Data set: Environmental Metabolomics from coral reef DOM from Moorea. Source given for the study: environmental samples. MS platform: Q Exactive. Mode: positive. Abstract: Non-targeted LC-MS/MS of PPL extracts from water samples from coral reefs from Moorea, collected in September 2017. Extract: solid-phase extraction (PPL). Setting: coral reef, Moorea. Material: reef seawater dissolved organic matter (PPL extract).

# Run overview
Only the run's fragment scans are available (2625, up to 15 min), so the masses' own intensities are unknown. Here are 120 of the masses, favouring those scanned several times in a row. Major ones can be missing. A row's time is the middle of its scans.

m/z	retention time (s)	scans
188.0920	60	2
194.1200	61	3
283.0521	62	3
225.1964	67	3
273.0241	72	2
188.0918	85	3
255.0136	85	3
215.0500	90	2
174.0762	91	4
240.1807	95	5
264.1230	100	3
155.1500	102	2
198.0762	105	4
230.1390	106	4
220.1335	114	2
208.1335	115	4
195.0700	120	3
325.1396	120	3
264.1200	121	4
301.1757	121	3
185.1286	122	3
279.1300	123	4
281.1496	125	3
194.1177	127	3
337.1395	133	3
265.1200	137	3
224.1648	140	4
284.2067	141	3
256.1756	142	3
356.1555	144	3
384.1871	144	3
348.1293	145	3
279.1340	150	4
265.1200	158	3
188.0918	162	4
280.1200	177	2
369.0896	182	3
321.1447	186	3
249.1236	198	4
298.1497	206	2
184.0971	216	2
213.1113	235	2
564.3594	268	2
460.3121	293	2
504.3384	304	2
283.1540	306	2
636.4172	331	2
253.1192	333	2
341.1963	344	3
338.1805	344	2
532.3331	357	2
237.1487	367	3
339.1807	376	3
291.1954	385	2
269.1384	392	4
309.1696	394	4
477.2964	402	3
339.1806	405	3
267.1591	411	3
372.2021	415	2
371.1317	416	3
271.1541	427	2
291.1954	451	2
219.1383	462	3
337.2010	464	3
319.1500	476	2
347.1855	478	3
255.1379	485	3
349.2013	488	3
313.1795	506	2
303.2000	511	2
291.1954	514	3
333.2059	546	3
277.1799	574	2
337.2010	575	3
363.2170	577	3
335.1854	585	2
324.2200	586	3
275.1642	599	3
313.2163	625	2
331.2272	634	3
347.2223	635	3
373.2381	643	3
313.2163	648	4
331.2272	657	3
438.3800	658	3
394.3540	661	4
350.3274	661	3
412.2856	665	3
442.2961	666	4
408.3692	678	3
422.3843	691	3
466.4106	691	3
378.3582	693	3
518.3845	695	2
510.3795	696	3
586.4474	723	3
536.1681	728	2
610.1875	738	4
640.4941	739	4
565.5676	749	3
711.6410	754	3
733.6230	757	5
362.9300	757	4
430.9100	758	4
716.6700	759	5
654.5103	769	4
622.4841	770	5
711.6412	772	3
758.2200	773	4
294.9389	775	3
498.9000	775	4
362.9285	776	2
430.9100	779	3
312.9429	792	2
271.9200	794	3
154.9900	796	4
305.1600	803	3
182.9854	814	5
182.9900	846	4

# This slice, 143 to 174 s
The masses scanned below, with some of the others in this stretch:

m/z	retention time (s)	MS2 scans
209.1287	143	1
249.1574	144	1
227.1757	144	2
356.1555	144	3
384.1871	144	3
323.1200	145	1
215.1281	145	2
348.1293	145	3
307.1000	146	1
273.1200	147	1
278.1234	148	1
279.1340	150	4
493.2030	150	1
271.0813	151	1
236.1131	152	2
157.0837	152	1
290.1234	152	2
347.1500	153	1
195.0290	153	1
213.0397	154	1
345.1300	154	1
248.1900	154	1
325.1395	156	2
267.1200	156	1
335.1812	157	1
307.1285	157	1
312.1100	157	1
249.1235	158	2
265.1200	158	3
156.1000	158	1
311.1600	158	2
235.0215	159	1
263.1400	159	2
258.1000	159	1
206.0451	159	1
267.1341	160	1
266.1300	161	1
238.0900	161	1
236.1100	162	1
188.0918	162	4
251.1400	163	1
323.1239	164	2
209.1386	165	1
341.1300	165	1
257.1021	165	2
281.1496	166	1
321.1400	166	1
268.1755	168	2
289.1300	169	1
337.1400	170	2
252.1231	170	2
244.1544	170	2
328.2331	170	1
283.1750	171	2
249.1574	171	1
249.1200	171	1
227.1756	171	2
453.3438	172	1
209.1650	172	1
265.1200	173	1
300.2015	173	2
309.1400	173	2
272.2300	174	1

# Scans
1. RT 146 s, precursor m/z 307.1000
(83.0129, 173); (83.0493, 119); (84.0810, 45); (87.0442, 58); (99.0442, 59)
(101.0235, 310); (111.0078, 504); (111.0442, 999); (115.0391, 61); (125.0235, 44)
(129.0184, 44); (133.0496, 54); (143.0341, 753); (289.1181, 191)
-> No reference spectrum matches. Tentative formulas, best first: C16H19O4S+ 0.71; C10H20NaO9+ 0.19. Under C16H19O4S+: assigned product ions: 143.0341 C6H7O4+, 133.0496 C5H9O4+, 129.0184 C5H5O4+, 125.0235 C6H5O3+, 115.0391 C5H7O3+, 111.0442 C6H7O2+, 111.0078 C5H3O3+, 101.0235 C4H5O3+, 99.0442 C5H7O2+, 87.0442 C4H7O2+, 83.0493 C5H7O+, 83.0129 C4H3O2+.

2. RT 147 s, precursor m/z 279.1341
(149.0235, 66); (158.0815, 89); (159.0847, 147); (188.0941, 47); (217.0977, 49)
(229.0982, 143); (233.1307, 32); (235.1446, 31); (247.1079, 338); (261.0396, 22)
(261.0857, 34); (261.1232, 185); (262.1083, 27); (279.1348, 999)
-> The ion is C14H19N2O4+.
Assigned peaks:
149.0235: C8H5O3+
158.0815: C7H12NO3+
188.0941: C11H12N2O+•
217.0977: C12H13N2O2+ loss of C2H6O2
229.0982: C13H13N2O2+
235.1446: C13H19N2O2+ loss of CO2
247.1079: C13H15N2O3+ loss of CH4O
261.1232: C14H17N2O3+ loss of H2O
262.1083: C14H16NO4+ loss of NH3
279.1348: precursor

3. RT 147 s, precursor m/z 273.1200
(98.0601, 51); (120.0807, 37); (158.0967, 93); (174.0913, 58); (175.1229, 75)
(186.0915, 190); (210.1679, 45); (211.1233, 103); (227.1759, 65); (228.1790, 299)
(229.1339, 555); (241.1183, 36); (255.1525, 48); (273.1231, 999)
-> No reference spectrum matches. No formula scored well. Fragments with one fitting formula: 158.0967 C11H12N+, 120.0807 C8H10N+, 98.0601 C5H8NO+.

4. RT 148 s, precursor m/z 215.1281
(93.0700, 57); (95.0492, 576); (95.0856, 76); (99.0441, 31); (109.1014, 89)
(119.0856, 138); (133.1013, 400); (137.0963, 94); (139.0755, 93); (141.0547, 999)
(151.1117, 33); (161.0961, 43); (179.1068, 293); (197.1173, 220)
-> C11H19O4+; most likely C11H18O4 as [M+H]+. No structure assigned.
Assigned peaks:
93.0700: C7H9+
95.0492: C6H7O+
95.0856: C7H11+
109.1014: C8H13+
119.0856: C9H11+
133.1013: C10H13+
137.0963: C9H13O+ loss of C2H6O3
139.0755: C8H11O2+ loss of C3H8O2
141.0547: C7H9O3+ loss of C4H10O
161.0961: C11H13O+ loss of 3 H2O
179.1068: C11H15O2+ loss of 2 H2O
197.1173: C11H17O3+ loss of H2O

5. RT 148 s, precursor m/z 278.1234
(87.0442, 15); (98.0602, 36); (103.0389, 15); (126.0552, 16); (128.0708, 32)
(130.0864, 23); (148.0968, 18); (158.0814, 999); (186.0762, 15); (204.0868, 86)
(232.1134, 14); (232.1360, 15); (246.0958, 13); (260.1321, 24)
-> C11H20NO7+; most likely C11H19NO7 as [M+H]+. No structure assigned. Class: Carboxylic acids and derivatives.
Assigned peaks:
158.0814: C7H12NO3+
204.0868: C8H14NO5+ loss of C3H6O2

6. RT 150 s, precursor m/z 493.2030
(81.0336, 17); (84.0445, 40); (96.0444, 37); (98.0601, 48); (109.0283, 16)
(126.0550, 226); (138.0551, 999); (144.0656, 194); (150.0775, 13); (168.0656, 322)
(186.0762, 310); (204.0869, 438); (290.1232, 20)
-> The ion is C20H33N2O12+. Class: Organooxygen compounds.
Assigned peaks:
98.0601: C5H8NO+
126.0550: C6H8NO2+
138.0551: C7H8NO2+
144.0656: C6H10NO3+
168.0656: C8H10NO3+
186.0762: C8H12NO4+
204.0869: C8H14NO5+

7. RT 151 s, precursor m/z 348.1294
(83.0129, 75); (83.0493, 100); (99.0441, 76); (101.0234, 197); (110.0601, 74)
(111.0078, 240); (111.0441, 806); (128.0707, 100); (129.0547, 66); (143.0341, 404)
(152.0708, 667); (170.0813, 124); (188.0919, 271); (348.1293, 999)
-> Best ion formula, uncertain: C14H22NO9+.
Assigned peaks:
83.0129: C4H3O2+
83.0493: C5H7O+
99.0441: C5H7O2+
101.0234: C4H5O3+
110.0601: C6H8NO+
111.0078: C5H3O3+
111.0441: C6H7O2+
128.0707: C6H10NO2+
129.0547: C6H9O3+
143.0341: C6H7O4+
152.0708: C8H10NO2+
170.0813: C8H12NO3+
188.0919: C8H14NO4+
348.1293: precursor

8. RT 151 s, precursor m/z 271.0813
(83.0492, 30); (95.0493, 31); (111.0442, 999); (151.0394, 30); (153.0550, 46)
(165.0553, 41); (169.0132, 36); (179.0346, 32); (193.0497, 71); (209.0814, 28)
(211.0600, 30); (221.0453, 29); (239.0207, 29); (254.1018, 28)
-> C12H15O7+; most likely C12H14O7 as [M+H]+. No structure assigned.
Assigned peaks:
111.0442: C6H7O2+
153.0550: C8H9O3+
165.0553: C9H9O3+
193.0497: C10H9O4+ loss of C2H6O3

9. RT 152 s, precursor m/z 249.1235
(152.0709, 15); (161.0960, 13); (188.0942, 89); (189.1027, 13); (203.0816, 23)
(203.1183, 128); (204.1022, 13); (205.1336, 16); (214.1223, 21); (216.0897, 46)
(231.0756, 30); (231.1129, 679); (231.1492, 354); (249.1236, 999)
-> The ion is C13H17N2O3+.
Assigned peaks:
188.0942: C11H12N2O+•
203.1183: C12H15N2O+ loss of CH2O2
231.1129: C13H15N2O2+ loss of H2O
249.1236: precursor

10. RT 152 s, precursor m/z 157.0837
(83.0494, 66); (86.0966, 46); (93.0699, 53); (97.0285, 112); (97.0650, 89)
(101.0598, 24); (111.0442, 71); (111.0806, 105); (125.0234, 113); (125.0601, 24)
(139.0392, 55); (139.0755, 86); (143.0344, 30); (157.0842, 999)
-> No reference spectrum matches. No formula scored well. Fragments with one fitting formula: 111.0442 C6H7O2+, 101.0598 C5H9O2+, 97.0285 C5H5O2+, 83.0494 C5H7O+.

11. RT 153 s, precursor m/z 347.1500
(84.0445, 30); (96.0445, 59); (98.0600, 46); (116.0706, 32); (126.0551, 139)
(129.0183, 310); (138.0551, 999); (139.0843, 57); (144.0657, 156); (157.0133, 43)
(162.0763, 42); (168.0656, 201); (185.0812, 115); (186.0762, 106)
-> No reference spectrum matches. No formula scored well. Fragments with one fitting formula: 168.0656 C8H10NO3+, 144.0657 C6H10NO3+, 138.0551 C7H8NO2+, 129.0183 C5H5O4+, 126.0551 C6H8NO2+, 96.0445 C5H6NO+.

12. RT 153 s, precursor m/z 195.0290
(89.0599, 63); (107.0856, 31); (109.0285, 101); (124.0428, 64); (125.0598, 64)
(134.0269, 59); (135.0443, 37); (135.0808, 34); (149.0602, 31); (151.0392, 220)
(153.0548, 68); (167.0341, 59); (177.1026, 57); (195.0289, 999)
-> The ion is C9H7O5+.

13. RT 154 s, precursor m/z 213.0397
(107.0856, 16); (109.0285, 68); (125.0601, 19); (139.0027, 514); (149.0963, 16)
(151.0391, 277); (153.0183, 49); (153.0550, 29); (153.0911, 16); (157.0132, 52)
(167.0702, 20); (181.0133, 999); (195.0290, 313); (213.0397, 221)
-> The ion is C9H9O6+.
Assigned peaks:
109.0285: C6H5O2+
151.0391: C8H7O3+ loss of CH2O3
153.0183: C7H5O4+ loss of C2H4O2
157.0132: C6H5O5+ loss of C3H4O
181.0133: C8H5O5+ loss of CH4O
195.0290: C9H7O5+ loss of H2O
213.0397: precursor

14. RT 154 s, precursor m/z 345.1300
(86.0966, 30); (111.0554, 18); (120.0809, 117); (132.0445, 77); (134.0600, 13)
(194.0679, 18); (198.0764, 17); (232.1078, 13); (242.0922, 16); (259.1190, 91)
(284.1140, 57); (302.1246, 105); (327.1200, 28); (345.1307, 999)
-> Reads as calcium adduct ion (CaC11H26N2O6Na+).

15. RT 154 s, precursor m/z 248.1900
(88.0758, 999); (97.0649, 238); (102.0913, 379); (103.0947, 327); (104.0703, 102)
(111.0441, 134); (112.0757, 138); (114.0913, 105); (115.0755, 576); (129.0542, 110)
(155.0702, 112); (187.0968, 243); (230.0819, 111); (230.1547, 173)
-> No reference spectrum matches. No formula scored well.

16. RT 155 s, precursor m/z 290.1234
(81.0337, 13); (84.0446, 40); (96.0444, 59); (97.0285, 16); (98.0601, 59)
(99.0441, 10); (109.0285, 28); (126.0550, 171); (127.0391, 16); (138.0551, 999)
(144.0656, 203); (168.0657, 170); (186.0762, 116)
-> The ion is C12H20NO7+. Class: Organooxygen compounds.
Assigned peaks:
96.0444: C5H6NO+
98.0601: C5H8NO+
126.0550: C6H8NO2+
138.0551: C7H8NO2+
144.0656: C6H10NO3+
168.0657: C8H10NO3+
186.0762: C8H12NO4+

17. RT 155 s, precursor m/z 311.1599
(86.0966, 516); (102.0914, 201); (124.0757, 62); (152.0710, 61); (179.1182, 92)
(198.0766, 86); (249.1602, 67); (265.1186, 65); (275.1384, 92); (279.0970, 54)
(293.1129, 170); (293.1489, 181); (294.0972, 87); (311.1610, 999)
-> C15H23N2O5+; most likely C15H22N2O5 as [M+H]+. No structure assigned. Class: Carboxylic acids and derivatives.
Assigned peaks:
86.0966: C5H12N+
102.0914: C5H12NO+
124.0757: C7H10NO+
152.0710: C8H10NO2+
179.1182: C10H15N2O+
198.0766: C9H12NO4+
249.1602: C14H21N2O2+ loss of CH2O3
265.1186: C13H17N2O4+ loss of C2H6O
275.1384: C15H19N2O3+ loss of 2 H2O
293.1489: C15H21N2O4+ loss of H2O
311.1610: precursor

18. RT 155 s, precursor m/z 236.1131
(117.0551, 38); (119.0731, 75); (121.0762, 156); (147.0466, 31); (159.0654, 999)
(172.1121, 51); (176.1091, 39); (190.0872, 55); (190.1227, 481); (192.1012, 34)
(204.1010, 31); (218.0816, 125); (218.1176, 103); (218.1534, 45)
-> [M+NH4]+ of C9H14O6, probably triacetin, CC(=O)OCC(COC(C)=O)OC(C)=O. A better scan would help confirm this.
Ranked candidates for C9H14O6 [M+NH4]+:
76% triacetin, CC(=O)OCC(COC(C)=O)OC(C)=O
4% 1,1-diacetyloxypropan-2-yl acetate, CC(=O)OC(C)C(OC(C)=O)OC(C)=O
20% something else
Assigned peaks:
159.0654: C7H11O4+ loss of C2H7NO2

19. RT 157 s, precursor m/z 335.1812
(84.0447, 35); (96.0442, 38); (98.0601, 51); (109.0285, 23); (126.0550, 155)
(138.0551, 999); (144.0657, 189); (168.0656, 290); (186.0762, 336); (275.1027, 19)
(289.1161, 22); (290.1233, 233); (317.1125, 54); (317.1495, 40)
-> Best ion formula, uncertain: C14H27N2O7+. Class: Organooxygen compounds.
Assigned peaks:
98.0601: C5H8NO+
126.0550: C6H8NO2+
138.0551: C7H8NO2+
144.0657: C6H10NO3+
168.0656: C8H10NO3+
186.0762: C8H12NO4+
290.1233: C12H20NO7+ loss of C2H7N

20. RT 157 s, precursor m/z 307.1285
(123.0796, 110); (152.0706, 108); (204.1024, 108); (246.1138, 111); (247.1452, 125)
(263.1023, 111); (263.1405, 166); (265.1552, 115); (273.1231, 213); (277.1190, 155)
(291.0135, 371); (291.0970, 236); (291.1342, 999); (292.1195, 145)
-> Best ion formula, uncertain: C15H19N2O5+. A better scan would help confirm this.

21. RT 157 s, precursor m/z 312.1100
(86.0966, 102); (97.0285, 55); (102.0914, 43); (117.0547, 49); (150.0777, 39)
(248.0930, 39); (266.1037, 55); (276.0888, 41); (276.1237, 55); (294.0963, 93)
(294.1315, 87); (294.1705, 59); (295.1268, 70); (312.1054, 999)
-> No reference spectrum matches. No formula scored well. Neutral losses: 2 H2O to 276.0888, CH2O2 to 266.1037, CH2O2 + H2O to 248.0930. Fragments with one fitting formula: 150.0777 C6H8N5+, 117.0547 C5H9O3+, 102.0914 C5H12NO+, 97.0285 C5H5O2+, 86.0966 C5H12N+. Possible markers: 86.0966 (leucine or isoleucine immonium).

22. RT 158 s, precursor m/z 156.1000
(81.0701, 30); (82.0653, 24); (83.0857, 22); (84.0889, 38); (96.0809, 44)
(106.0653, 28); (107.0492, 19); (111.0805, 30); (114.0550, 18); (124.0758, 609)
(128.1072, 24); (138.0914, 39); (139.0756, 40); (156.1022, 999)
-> C8H14NO2+; most likely C8H13NO2 as [M+H]+. No structure assigned.
Assigned peaks:
81.0701: C6H9+ loss of C2H5NO2
96.0809: C6H10N+ loss of C2H4O2
106.0653: C7H8N+
111.0805: C7H11O+ loss of CH3NO
124.0758: C7H10NO+ loss of CH4O
138.0914: C8H12NO+ loss of H2O
139.0756: C8H11O2+ loss of NH3
156.1022: precursor

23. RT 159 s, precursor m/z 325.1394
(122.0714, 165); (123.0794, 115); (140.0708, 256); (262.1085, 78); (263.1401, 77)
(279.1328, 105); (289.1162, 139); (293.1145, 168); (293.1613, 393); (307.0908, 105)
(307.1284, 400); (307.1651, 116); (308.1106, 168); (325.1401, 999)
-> C15H21N2O6+; most likely C15H20N2O6 as [M+H]+. No structure assigned. A better scan would help confirm this.
Assigned peaks:
140.0708: C7H10NO2+
262.1085: C14H16NO4+ loss of CH5NO2
263.1401: C14H19N2O3+ loss of CH2O3
293.1145: C14H17N2O5+ loss of CH4O
307.1284: C15H19N2O5+ loss of H2O
325.1401: precursor

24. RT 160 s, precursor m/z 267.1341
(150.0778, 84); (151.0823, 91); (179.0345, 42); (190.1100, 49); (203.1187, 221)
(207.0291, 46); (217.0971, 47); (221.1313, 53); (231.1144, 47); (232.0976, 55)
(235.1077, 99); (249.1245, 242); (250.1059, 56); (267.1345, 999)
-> The ion is C13H19N2O4+.
Assigned peaks:
179.0345: C9H7O4+ loss of C4H12N2
190.1100: C11H14N2O+•
203.1187: C12H15N2O+ loss of CH2O2 + H2O
217.0971: C12H13N2O2+
232.0976: C13H14NO3+ loss of H2O + NH3
235.1077: C12H15N2O3+ loss of CH4O
249.1245: C13H17N2O3+ loss of H2O
267.1345: precursor

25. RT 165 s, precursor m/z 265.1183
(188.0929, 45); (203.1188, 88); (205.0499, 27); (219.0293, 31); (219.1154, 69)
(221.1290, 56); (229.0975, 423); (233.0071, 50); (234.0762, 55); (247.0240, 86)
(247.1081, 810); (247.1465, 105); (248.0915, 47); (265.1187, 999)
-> C13H17N2O4+; most likely C13H16N2O4 as [M+H]+. No structure assigned.
Assigned peaks:
188.0929: C8H14NO4+ loss of C5H3N
203.1188: C12H15N2O+ loss of CH2O3
221.1290: C12H17N2O2+ loss of CO2
229.0975: C13H13N2O2+ loss of 2 H2O
234.0762: C12H12NO4+ loss of CH5N
247.1081: C13H15N2O3+ loss of H2O
248.0915: C13H14NO4+ loss of NH3
265.1187: precursor

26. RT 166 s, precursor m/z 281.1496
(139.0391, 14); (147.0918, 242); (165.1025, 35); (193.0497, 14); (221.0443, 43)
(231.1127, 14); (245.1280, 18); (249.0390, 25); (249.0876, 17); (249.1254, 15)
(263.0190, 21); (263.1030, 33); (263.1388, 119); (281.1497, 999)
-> C14H21N2O4+; most likely C14H20N2O4 as [M+H]+. No structure assigned.
Assigned peaks:
139.0391: C7H7O3+
147.0918: C9H11N2+
165.1025: C9H13N2O+
193.0497: C10H9O4+ loss of C4H12N2
231.1127: C13H15N2O2+
245.1280: C14H17N2O2+ loss of 2 H2O
263.1388: C14H19N2O3+ loss of H2O
281.1497: precursor

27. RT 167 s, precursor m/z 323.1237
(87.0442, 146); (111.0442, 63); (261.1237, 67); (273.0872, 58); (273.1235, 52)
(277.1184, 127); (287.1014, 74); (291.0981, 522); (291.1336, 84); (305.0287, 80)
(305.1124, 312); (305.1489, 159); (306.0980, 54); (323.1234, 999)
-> The ion is C15H19N2O6+.
Assigned peaks:
87.0442: C4H7O2+
111.0442: C6H7O2+
261.1237: C14H17N2O3+ loss of CH2O3
273.0872: C14H13N2O4+
277.1184: C14H17N2O4+ loss of CH2O2
291.0981: C14H15N2O5+ loss of CH4O
306.0980: C15H16NO6+ loss of NH3
323.1234: precursor

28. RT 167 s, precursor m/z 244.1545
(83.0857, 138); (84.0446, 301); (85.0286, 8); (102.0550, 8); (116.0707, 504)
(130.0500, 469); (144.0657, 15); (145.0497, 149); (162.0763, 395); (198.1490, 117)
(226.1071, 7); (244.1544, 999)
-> The ion is C12H22NO4+. Class: Carboxylic acids and derivatives.
Assigned peaks:
83.0857: C6H11+
84.0446: C4H6NO+
116.0707: C5H10NO2+
130.0500: C5H8NO3+
145.0497: C6H9O4+ loss of C6H13N
162.0763: C6H12NO4+ loss of C6H10
198.1490: C11H20NO2+ loss of CH2O2
244.1544: precursor

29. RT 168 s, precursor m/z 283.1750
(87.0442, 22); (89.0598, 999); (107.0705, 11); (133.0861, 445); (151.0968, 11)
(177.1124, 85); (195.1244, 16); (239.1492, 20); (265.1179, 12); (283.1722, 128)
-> C12H26O7, seen as [M+H]+. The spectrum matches Hexaethylene glycol, OCCOCCOCCOCCOCCOCCO (MSI level 2). (Organic oxygen compounds > Organooxygen compounds).
Assigned peaks:
87.0442: C4H7O2+
89.0598: C4H9O2+ (*CCOCCO)
133.0861: C6H13O3+ (*CCOCCOCCO)
151.0968: C6H15O4+ (*OCCOCCOCCO)
177.1124: C8H17O4+ (*CCOCCOCCOCCO)
239.1492: C10H23O6+ loss of C2H4O
283.1722: precursor

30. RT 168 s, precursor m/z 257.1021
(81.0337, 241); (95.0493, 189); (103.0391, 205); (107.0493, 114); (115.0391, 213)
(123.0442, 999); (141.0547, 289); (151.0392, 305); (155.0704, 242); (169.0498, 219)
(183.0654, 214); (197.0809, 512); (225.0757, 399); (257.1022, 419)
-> The ion is C12H17O6+.
Assigned peaks:
81.0337: C5H5O+
95.0493: C6H7O+
103.0391: C4H7O3+
107.0493: C7H7O+
115.0391: C5H7O3+
123.0442: C7H7O2+
141.0547: C7H9O3+
151.0392: C8H7O3+
155.0704: C8H11O3+
169.0498: C8H9O4+ loss of C4H8O2
183.0654: C9H11O4+ loss of C3H6O2
197.0809: C10H13O4+ loss of C2H4O2
225.0757: C11H13O5+ loss of CH4O
257.1022: precursor

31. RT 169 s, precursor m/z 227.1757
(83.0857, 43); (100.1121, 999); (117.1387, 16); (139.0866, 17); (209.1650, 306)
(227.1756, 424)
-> The ion is C12H23N2O2+.
Assigned peaks:
83.0857: C6H11+
100.1121: C6H14N+
209.1650: C12H21N2O+ loss of H2O
227.1756: precursor

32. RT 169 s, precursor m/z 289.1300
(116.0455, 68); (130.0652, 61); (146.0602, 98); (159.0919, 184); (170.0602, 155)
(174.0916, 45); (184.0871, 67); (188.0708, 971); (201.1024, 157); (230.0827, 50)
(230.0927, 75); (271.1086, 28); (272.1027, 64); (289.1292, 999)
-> C14H17N4O3+; most likely C14H16N4O3 as [M+H]+. No structure assigned. Class: Carboxylic acids and derivatives.
Assigned peaks:
116.0455: C3H6N3O2+
130.0652: C9H8N+
146.0602: C9H8NO+
159.0919: C10H11N2+
170.0602: C11H8NO+
174.0916: C11H12NO+
184.0871: C11H10N3+
188.0708: C11H10NO2+
201.1024: C12H13N2O+ loss of C2H4N2O2
230.0927: C12H12N3O2+ loss of C2H5NO
272.1027: C14H14N3O3+ loss of NH3
289.1292: precursor

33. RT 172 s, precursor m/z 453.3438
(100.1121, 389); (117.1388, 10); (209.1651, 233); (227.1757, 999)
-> The ion is C24H45N4O4+.
Assigned peaks:
100.1121: C6H14N+
209.1651: C12H21N2O+
227.1757: C12H23N2O2+

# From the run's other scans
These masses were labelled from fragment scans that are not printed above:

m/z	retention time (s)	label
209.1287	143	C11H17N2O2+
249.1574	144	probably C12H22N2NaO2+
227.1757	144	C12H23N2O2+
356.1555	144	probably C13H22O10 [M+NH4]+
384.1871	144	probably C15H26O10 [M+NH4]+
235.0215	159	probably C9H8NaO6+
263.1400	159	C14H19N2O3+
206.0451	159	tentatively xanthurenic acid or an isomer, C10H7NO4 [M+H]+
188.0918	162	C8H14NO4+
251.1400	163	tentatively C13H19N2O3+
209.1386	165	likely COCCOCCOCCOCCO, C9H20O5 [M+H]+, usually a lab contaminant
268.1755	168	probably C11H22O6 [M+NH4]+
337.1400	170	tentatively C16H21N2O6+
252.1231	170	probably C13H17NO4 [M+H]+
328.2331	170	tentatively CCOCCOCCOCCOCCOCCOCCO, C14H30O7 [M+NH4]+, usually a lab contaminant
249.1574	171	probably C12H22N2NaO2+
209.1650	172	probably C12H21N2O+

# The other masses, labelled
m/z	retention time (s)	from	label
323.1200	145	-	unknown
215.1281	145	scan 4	probably C11H18O4 [M+H]+
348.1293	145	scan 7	tentatively C14H22NO9+
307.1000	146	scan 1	unknown
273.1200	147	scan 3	unknown
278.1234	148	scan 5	probably C11H19NO7 [M+H]+
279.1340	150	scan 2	C14H19N2O4+
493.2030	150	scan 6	C20H33N2O12+
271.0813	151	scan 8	probably C12H14O7 [M+H]+
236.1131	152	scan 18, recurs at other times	likely triacetin, C9H14O6 [M+NH4]+ (perhaps background, or a peak's tail)
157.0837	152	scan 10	unknown
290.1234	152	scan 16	C12H20NO7+
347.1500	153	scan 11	unknown
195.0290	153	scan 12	probably C9H7O5+
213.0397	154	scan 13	C9H9O6+
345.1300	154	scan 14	probably a calcium adduct ion
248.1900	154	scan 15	unknown
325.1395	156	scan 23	probably C15H20N2O6 [M+H]+
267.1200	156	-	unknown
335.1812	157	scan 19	tentatively C14H27N2O7+
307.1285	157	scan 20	tentatively C15H19N2O5+
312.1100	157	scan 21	unknown
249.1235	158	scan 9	C13H17N2O3+
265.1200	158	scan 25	probably C13H16N2O4 [M+H]+
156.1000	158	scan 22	probably C8H13NO2 [M+H]+
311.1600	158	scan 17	probably C15H22N2O5 [M+H]+
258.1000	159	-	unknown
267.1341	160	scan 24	C13H19N2O4+
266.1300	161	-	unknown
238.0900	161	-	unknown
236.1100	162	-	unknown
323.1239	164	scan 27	C15H19N2O6+
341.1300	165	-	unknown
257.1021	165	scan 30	C12H17O6+
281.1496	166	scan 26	probably C14H20N2O4 [M+H]+
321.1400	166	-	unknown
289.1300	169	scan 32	probably C14H16N4O3 [M+H]+
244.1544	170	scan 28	C12H22NO4+
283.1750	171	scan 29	putatively Hexaethylene glycol, C12H26O7 [M+H]+, usually a lab contaminant
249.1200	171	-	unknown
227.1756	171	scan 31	C12H23N2O2+
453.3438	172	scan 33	C24H45N4O4+
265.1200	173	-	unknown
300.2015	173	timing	probably [M+NH4]+ of the molecule that gives 283.1750 (putatively Hexaethylene glycol), usually a lab contaminant
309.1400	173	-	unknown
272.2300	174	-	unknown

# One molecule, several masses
- At 171 s, 2 masses probably come from one molecule, putatively Hexaethylene glycol (C12H26O7), usually a lab contaminant: 283.1750 [M+H]+ and 300.2015 [M+NH4]+.